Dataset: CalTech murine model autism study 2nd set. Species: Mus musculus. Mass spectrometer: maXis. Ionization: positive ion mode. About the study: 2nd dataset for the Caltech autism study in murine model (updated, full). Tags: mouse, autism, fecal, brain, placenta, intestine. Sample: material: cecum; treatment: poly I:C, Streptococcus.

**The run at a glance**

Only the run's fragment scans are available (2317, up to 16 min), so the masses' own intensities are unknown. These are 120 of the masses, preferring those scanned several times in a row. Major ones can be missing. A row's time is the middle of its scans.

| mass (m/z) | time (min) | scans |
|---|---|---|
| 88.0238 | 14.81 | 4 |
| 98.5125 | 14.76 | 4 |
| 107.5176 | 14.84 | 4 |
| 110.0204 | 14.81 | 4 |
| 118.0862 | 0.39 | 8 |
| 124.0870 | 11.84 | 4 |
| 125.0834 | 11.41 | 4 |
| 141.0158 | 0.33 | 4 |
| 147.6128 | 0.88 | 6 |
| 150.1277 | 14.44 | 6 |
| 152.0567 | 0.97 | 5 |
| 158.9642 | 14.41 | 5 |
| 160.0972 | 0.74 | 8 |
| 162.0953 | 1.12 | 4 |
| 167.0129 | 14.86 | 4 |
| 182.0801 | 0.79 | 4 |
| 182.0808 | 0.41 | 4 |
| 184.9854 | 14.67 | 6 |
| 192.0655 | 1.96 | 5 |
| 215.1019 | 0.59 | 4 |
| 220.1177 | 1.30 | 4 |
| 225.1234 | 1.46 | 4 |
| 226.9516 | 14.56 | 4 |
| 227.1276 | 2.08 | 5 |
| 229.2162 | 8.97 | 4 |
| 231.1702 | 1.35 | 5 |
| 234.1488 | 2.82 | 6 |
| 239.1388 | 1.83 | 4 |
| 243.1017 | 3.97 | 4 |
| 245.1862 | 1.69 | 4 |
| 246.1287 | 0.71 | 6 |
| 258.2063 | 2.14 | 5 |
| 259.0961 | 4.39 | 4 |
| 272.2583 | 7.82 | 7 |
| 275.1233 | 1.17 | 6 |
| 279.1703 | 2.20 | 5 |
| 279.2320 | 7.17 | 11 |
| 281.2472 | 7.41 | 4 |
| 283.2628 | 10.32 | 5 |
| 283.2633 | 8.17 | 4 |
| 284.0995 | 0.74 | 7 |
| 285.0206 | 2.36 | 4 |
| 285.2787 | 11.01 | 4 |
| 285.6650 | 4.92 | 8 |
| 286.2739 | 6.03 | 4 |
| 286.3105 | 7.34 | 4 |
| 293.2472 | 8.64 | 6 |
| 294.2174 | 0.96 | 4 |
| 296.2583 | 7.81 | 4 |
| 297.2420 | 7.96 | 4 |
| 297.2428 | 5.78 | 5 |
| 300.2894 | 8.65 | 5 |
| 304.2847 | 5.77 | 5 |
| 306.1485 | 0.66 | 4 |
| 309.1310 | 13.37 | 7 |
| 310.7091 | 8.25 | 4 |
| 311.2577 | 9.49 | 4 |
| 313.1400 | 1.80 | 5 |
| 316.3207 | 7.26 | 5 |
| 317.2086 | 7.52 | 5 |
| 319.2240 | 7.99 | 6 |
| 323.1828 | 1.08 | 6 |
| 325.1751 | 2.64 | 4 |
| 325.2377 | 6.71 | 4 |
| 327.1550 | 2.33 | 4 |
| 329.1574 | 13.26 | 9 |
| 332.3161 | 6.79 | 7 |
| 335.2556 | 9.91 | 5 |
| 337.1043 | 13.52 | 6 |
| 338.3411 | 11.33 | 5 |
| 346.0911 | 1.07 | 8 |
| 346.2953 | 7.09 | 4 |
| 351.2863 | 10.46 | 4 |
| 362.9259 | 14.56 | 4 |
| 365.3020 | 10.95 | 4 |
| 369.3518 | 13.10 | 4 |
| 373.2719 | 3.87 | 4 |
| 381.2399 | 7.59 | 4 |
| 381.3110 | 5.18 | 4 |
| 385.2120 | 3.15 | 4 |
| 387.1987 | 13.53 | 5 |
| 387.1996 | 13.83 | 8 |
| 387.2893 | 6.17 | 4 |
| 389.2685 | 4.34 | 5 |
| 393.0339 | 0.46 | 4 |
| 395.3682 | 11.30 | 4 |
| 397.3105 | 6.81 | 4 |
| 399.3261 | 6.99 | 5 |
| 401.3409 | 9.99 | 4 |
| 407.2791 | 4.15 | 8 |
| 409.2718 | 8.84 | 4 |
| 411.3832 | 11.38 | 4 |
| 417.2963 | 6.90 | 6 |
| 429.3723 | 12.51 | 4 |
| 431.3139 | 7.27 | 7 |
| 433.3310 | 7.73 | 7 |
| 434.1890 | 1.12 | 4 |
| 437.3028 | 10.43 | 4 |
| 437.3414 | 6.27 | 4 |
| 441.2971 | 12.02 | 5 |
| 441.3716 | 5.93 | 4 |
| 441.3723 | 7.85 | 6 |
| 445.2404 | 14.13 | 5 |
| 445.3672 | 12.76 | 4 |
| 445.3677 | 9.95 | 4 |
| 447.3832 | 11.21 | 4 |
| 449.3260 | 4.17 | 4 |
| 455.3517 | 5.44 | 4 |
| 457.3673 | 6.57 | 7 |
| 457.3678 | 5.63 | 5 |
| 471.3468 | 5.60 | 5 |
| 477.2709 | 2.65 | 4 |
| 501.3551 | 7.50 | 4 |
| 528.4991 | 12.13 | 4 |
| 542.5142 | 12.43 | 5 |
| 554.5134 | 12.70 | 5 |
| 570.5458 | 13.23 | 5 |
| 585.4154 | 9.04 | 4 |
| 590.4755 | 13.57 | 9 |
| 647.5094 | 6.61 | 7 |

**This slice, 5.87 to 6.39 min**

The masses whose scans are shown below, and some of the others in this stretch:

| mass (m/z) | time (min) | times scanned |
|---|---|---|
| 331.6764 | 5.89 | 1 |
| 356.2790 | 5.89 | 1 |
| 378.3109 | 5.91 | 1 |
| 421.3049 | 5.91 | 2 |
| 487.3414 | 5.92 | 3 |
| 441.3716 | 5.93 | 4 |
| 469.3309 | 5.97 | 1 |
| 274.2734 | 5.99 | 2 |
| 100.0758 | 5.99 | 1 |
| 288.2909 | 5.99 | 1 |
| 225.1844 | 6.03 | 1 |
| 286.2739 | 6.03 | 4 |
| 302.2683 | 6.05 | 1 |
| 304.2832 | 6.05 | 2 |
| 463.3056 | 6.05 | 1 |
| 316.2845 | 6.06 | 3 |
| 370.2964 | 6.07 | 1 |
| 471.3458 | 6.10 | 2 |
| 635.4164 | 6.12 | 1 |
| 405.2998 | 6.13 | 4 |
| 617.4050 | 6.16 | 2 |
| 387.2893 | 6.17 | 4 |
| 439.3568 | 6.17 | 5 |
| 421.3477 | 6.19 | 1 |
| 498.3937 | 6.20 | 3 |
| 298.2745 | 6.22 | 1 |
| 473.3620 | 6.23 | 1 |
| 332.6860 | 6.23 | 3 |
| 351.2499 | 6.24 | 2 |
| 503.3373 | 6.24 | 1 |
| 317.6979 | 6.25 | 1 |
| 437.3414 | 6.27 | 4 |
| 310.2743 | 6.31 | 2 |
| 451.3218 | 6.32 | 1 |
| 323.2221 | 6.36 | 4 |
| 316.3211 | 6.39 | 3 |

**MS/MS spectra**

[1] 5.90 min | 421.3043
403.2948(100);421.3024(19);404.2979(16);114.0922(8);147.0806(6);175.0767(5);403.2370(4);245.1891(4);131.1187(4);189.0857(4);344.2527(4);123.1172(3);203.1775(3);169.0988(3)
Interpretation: Composition C24H41N2O4+; not identified further. (p = 0.95).
Peak formulas, by exact mass:
114.0922 C6H12NO+
131.1187 C6H15N2O+
147.0806 C10H11O+
175.0767 C11H11O2+
245.1891 C17H25O+
403.2948 C24H39N2O3+
421.3024 precursor

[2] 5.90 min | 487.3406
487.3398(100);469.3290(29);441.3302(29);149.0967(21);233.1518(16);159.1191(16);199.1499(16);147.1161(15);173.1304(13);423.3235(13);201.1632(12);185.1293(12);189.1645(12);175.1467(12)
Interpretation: Composition C30H47O5+; not identified further. (p = 0.99).
Peak formulas, by exact mass:
147.1161 C11H15+
149.0967 C10H13O+
189.1645 C14H21+
201.1632 C15H21+
233.1518 C15H21O2+
423.3235 C29H43O2+
469.3290 C30H45O4+
487.3398 precursor

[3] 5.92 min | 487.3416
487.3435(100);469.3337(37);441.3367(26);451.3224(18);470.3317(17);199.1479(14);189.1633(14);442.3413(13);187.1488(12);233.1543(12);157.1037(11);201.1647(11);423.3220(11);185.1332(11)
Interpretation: Likely formula C30H46O5 ([M+H]+, ion C30H47O5+). (p = 0.84).
Peak formulas, by exact mass:
185.1332 C14H17+
187.1488 C14H19+
189.1633 C14H21+
199.1479 C15H19+
201.1647 C15H21+
233.1543 C15H21O2+
441.3367 C29H45O3+
451.3224 C30H43O3+
469.3337 C30H45O4+
487.3435 precursor
Ranked candidates for C30H46O5 [M+H]+:
Bassic acid, CC1(C)CCC2(C(=O)O)CCC3(C)C(=CCC4C5(C)CC(O)C(O)C(C)(CO)C5=CCC43C)C2C1: 7%
2-Oxopomolic acid, CC1CCC2(C(=O)O)CCC3(C)C(=CCC4C5(C)CC(=O)C(O)C(C)(C)C5CCC43C)C2C1(C)O: 6%
actinidic acid, C=C1CCC2(C(=O)O)CCC3(C)C(=CCC4C5(C)CC(O)C(O)C(C)(CO)C5CCC43C)C2C1C: 5%
something else: 82%

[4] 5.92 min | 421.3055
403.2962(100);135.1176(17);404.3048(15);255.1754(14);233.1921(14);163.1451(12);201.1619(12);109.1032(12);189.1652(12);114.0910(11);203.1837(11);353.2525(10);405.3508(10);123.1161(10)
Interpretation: Composition C24H41N2O4+; not identified further. This scan alone may not settle the call. (p = 0.93).
Peak formulas, by exact mass:
114.0910 C6H12NO+
123.1161 C9H15+
135.1176 C10H15+
163.1451 C7H19N2O2+
189.1652 C14H21+
403.2962 C24H39N2O3+
404.3048 C24H40N2O3+•

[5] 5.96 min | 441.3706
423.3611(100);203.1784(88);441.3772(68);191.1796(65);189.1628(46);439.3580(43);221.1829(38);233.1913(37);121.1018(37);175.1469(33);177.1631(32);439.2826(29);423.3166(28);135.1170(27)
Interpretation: Mass differences fit H2O to 423.3611. Formula candidates: C30H49O2+, score 0.59; C25H49N2O4+, score 0.27; C28H50NaO2+, score 0.13. Assuming C30H49O2+: peaks explained: 423.3611 C30H47O+, 233.1913 C16H25O+, 203.1784 C15H23+, 191.1796 C14H23+, 189.1628 C14H21+, 177.1631 C13H21+, 175.1469 C13H19+, 135.1170 C10H15+, 121.1018 C9H13+.

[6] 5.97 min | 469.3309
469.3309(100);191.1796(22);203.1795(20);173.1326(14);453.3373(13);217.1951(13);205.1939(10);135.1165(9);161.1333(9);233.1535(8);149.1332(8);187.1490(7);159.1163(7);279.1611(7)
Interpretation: Appears at about the same time as scan 3, and together they fit one molecule, C30H46O5, as [M+H]+ there and [M+H-H2O]+ here. So this ion is probably C30H45O4+.
Peak formulas, by exact mass:
135.1165 C10H15+
149.1332 C11H17+
159.1163 C12H15+
161.1333 C12H17+
173.1326 C13H17+
187.1490 C14H19+
191.1796 C14H23+
203.1795 C15H23+
205.1939 C15H25+
217.1951 C16H25+
233.1535 C15H21O2+
279.1611 C16H23O4+
469.3309 precursor

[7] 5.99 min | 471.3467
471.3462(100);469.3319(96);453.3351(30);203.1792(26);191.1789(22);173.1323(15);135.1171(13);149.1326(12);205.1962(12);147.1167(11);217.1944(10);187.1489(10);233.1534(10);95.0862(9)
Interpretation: Composition C30H47O4+; not identified further. (p = 1.00).
Peak formulas, by exact mass:
95.0862 C7H11+
135.1171 C10H15+
147.1167 C11H15+
149.1326 C11H17+
173.1323 C13H17+
187.1489 C14H19+
191.1789 C14H23+
203.1792 C15H23+
205.1962 C15H25+
217.1944 C16H25+
233.1534 C15H21O2+
453.3351 C30H45O3+
471.3462 precursor

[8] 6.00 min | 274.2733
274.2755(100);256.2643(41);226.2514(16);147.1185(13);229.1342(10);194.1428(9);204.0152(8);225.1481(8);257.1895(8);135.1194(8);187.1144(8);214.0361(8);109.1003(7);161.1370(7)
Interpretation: Ion formula probably C16H36NO2+.

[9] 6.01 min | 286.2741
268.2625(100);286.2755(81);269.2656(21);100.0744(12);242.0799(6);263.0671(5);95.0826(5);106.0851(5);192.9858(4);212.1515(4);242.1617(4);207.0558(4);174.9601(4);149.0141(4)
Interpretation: Likely formula C17H35NO2 ([M+H]+, ion C17H36NO2+). This scan alone may not settle the call. (p = 0.78).
Peak formulas, by exact mass:
100.0744 C5H10NO+
106.0851 C4H12NO2+
268.2625 C17H34NO+
286.2755 precursor
Ranked candidates for C17H35NO2 [M+H]+:
3-dehydro-15-methylhexadecasphinganine, CC(C)CCCCCCCCCCCC(=O)C(N)CO: 9%
something else: 91%

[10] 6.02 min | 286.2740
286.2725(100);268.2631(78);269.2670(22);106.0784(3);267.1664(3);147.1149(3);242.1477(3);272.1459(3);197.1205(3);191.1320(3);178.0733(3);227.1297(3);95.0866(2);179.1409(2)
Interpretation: Likely formula C17H35NO2 ([M+H]+, ion C17H36NO2+). (p = 0.84).
Peak formulas, by exact mass:
268.2631 C17H34NO+
286.2725 precursor

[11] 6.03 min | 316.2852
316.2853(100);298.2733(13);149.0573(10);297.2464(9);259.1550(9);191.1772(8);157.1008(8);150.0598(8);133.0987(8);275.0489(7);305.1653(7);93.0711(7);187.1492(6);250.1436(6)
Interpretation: Ion formula probably C18H38NO3+.

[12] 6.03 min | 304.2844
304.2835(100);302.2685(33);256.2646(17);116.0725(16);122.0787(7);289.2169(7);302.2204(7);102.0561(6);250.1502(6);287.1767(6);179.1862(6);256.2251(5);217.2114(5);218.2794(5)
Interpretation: Ion formula probably C17H38NO3+.

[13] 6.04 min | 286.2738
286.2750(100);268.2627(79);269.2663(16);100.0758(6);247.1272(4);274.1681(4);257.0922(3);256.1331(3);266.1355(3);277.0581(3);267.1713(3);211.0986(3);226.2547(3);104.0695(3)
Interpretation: Likely formula C17H35NO2 ([M+H]+, ion C17H36NO2+). (p = 0.83).
Peak formulas, by exact mass:
100.0758 C5H10NO+
268.2627 C17H34NO+
286.2750 precursor

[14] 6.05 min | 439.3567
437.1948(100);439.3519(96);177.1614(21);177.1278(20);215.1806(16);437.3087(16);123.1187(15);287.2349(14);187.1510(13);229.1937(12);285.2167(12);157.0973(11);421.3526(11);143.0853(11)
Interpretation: Low-mass fragments fit 143.0853 C11H11+.

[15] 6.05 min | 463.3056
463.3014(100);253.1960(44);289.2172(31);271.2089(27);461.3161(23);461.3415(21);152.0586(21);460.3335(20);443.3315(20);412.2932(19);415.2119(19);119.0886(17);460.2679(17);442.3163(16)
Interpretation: Composition C27H43O6+; not identified further. Much of the strong signal is not assigned to this ion.

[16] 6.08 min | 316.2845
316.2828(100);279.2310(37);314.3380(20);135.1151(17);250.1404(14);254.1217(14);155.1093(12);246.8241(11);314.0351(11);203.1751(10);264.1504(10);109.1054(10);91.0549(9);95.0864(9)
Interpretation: Composition C18H38NO3+; not identified further. This scan alone may not settle the call. Much of the strong signal is not assigned to this ion.

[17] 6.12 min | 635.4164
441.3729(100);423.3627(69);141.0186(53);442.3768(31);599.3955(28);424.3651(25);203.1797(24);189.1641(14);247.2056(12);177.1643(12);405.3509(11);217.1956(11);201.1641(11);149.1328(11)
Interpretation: Likely formula C36H58O9 ([M+H]+, ion C36H59O9+). (p = 0.75).
Peak formulas, by exact mass:
141.0186 C6H5O4+
149.1328 C11H17+
177.1643 C13H21+
189.1641 C14H21+
201.1641 C15H21+
203.1797 C15H23+
217.1956 C16H25+
247.2056 C17H27O+
405.3509 C30H45+
423.3627 C30H47O+
441.3729 C30H49O2+
599.3955 C36H55O7+

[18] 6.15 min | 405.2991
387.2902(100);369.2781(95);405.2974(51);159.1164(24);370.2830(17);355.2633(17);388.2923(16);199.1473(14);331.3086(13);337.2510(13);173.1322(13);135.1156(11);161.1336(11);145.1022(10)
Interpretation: C25H40O4, [M+H]+: COC(=O)CCC(C)C1CCC2C3CC(=O)C4CC(O)CCC4(C)C3CCC12C or an isomer (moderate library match).
Peak formulas, by exact mass:
135.1156 C10H15+
145.1022 C11H13+
159.1164 C12H15+
161.1336 C12H17+
173.1322 C13H17+
199.1473 C15H19+
355.2633 C24H35O2+
387.2902 C25H39O3+
405.2974 precursor

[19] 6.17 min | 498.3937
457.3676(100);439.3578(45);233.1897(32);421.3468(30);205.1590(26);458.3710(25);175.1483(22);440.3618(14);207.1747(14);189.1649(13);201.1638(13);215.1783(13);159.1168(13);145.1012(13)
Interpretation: Ion formula probably C32H52NO3+. (p = 0.78).
Peak formulas, by exact mass:
145.1012 C11H13+
159.1168 C12H15+
175.1483 C13H19+
189.1649 C14H21+
201.1638 C15H21+
205.1590 C14H21O+
207.1747 C14H23O+
215.1783 C16H23+
233.1897 C16H25O+
421.3468 C30H45O+
439.3578 C30H47O2+
457.3676 C30H49O3+

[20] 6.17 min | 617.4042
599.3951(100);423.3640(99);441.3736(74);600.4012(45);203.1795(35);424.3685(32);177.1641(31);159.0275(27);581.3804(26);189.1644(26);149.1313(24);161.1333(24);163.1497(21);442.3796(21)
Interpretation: Appears at about the same time as scan 17, and together they fit one molecule, C36H58O9, as [M+H]+ there and [M+H-H2O]+ here. So this ion is probably C36H57O8+.
Peak formulas, by exact mass:
149.1313 C11H17+
159.0275 C6H7O5+
161.1333 C12H17+
177.1641 C13H21+
189.1644 C14H21+
203.1795 C15H23+
423.3640 C30H47O+
441.3736 C30H49O2+
581.3804 C36H53O6+
599.3951 C36H55O7+

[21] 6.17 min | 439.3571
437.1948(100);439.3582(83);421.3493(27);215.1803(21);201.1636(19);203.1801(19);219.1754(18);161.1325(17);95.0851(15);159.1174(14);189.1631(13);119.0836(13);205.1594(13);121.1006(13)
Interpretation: Composition C30H47O2+; not identified further. (p = 1.00).
Peak formulas, by exact mass:
95.0851 C7H11+
121.1006 C9H13+
159.1174 C12H15+
161.1325 C12H17+
189.1631 C14H21+
201.1636 C15H21+
203.1801 C15H23+
205.1594 C14H21O+
215.1803 C16H23+
219.1754 C15H23O+
421.3493 C30H45O+
439.3582 precursor

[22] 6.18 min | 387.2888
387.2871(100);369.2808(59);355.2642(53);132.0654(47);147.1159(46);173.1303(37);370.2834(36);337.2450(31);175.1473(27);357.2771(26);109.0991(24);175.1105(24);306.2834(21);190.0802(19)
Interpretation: Appears at about the same time as scan 18, and together they fit one molecule, C25H40O4, as [M+H]+ there and [M+H-H2O]+ here. That would make the ion C25H39O3+.

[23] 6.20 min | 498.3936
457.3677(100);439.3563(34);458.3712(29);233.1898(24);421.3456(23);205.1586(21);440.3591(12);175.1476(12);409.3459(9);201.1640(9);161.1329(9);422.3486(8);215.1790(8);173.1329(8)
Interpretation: Ion formula probably C32H52NO3+. (p = 0.78).
Peak formulas, by exact mass:
161.1329 C12H17+
173.1329 C13H17+
175.1476 C13H19+
201.1640 C15H21+
205.1586 C14H21O+
215.1790 C16H23+
233.1898 C16H25O+
409.3459 C29H45O+
421.3456 C30H45O+
439.3563 C30H47O2+
457.3677 C30H49O3+

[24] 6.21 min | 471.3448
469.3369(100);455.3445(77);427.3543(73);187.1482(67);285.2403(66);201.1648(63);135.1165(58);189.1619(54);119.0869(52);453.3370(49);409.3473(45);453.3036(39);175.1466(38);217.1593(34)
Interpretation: Mass differences fit CO2 to 427.3543. Low-mass fragments fit 135.1165 C10H15+.

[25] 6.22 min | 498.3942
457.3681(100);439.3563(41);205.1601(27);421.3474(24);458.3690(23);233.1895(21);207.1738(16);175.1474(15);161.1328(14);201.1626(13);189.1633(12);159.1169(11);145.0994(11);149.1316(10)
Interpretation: Ion formula probably C32H52NO3+. (p = 0.78).
Peak formulas, by exact mass:
149.1316 C11H17+
159.1169 C12H15+
161.1328 C12H17+
175.1474 C13H19+
189.1633 C14H21+
201.1626 C15H21+
205.1601 C14H21O+
207.1738 C14H23O+
233.1895 C16H25O+
421.3474 C30H45O+
439.3563 C30H47O2+
457.3681 C30H49O3+

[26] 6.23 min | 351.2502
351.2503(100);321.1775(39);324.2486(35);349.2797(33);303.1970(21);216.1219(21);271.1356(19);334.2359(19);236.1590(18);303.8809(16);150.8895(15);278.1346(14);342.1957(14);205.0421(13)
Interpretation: Not annotated.

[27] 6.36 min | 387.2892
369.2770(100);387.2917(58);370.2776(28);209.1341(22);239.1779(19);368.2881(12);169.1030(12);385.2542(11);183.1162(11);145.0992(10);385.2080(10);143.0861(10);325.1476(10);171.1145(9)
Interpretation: This mass peaks at the same time as that of scan 18, and together they fit one molecule, C25H40O4, as [M+H]+ there and [M+H-H2O]+ here. So this ion is probably C25H39O3+.
Peak formulas, by exact mass:
143.0861 C11H11+
183.1162 C14H15+
239.1779 C18H23+
369.2770 C25H37O2+
387.2917 precursor

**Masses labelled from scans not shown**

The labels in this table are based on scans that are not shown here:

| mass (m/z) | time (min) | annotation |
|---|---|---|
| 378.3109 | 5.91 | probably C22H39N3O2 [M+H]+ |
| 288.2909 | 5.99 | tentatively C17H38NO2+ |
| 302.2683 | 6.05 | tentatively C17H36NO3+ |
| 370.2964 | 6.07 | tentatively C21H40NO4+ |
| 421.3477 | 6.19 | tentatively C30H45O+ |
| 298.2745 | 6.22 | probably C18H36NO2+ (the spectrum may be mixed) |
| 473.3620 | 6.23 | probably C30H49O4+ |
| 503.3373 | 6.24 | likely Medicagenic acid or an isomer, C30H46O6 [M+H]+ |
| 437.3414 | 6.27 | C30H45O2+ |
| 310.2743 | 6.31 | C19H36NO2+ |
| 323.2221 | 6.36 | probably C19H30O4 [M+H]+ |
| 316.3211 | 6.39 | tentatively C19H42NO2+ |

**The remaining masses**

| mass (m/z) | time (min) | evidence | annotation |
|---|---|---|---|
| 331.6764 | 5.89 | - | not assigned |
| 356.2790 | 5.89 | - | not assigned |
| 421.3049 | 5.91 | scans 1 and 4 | C24H41N2O4+ |
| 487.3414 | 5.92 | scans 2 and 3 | probably C30H46O5 [M+H]+ |
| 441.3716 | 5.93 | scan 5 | not assigned |
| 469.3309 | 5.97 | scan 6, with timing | probably [M+H-H2O]+ of the molecule that gives 487.3414 (C30H46O5) |
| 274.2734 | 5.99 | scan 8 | tentatively C16H36NO2+ |
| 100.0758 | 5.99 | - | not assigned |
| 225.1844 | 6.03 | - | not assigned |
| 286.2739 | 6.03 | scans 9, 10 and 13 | probably C17H35NO2 [M+H]+ |
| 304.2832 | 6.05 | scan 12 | tentatively C17H38NO3+ |
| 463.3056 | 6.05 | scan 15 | probably C27H43O6+ (the spectrum may be mixed) |
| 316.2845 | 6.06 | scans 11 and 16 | tentatively C18H38NO3+ |
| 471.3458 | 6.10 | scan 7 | C30H47O4+ |
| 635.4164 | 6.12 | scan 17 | probably C36H58O9 [M+H]+ |
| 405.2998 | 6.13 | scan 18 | tentatively COC(=O)CCC(C)C1CCC2C3CC(=O)C4CC(O)CCC4(C)C3CCC12C or an isomer, C25H40O4 [M+H]+ |
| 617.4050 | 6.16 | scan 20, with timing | probably [M+H-H2O]+ of the molecule that gives 635.4164 (C36H58O9) |
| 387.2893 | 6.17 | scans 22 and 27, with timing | probably [M+H-H2O]+ of the molecule that gives 405.2998 (C25H40O4) |
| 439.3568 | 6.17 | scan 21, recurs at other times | C30H47O2+ (perhaps background, or a peak's tail) |
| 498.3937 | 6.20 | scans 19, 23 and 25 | tentatively C32H52NO3+ |
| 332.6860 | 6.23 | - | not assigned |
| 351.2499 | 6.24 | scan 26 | not assigned |
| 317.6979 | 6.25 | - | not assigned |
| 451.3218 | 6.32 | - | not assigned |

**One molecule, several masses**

- At 5.92 min, 2 masses probably come from one molecule, C30H46O5: 487.3414 [M+H]+ and 469.3309 [M+H-H2O]+.
- At 6.12 min, 2 masses probably come from one molecule, C36H58O9: 635.4164 [M+H]+ and 617.4050 [M+H-H2O]+.
- At 6.13 min, 2 masses probably come from one molecule, tentatively COC(=O)CCC(C)C1CCC2C3CC(=O)C4CC(O)CCC4(C)C3CCC12C or an isomer (C25H40O4): 405.2998 [M+H]+ and 387.2893 [M+H-H2O]+.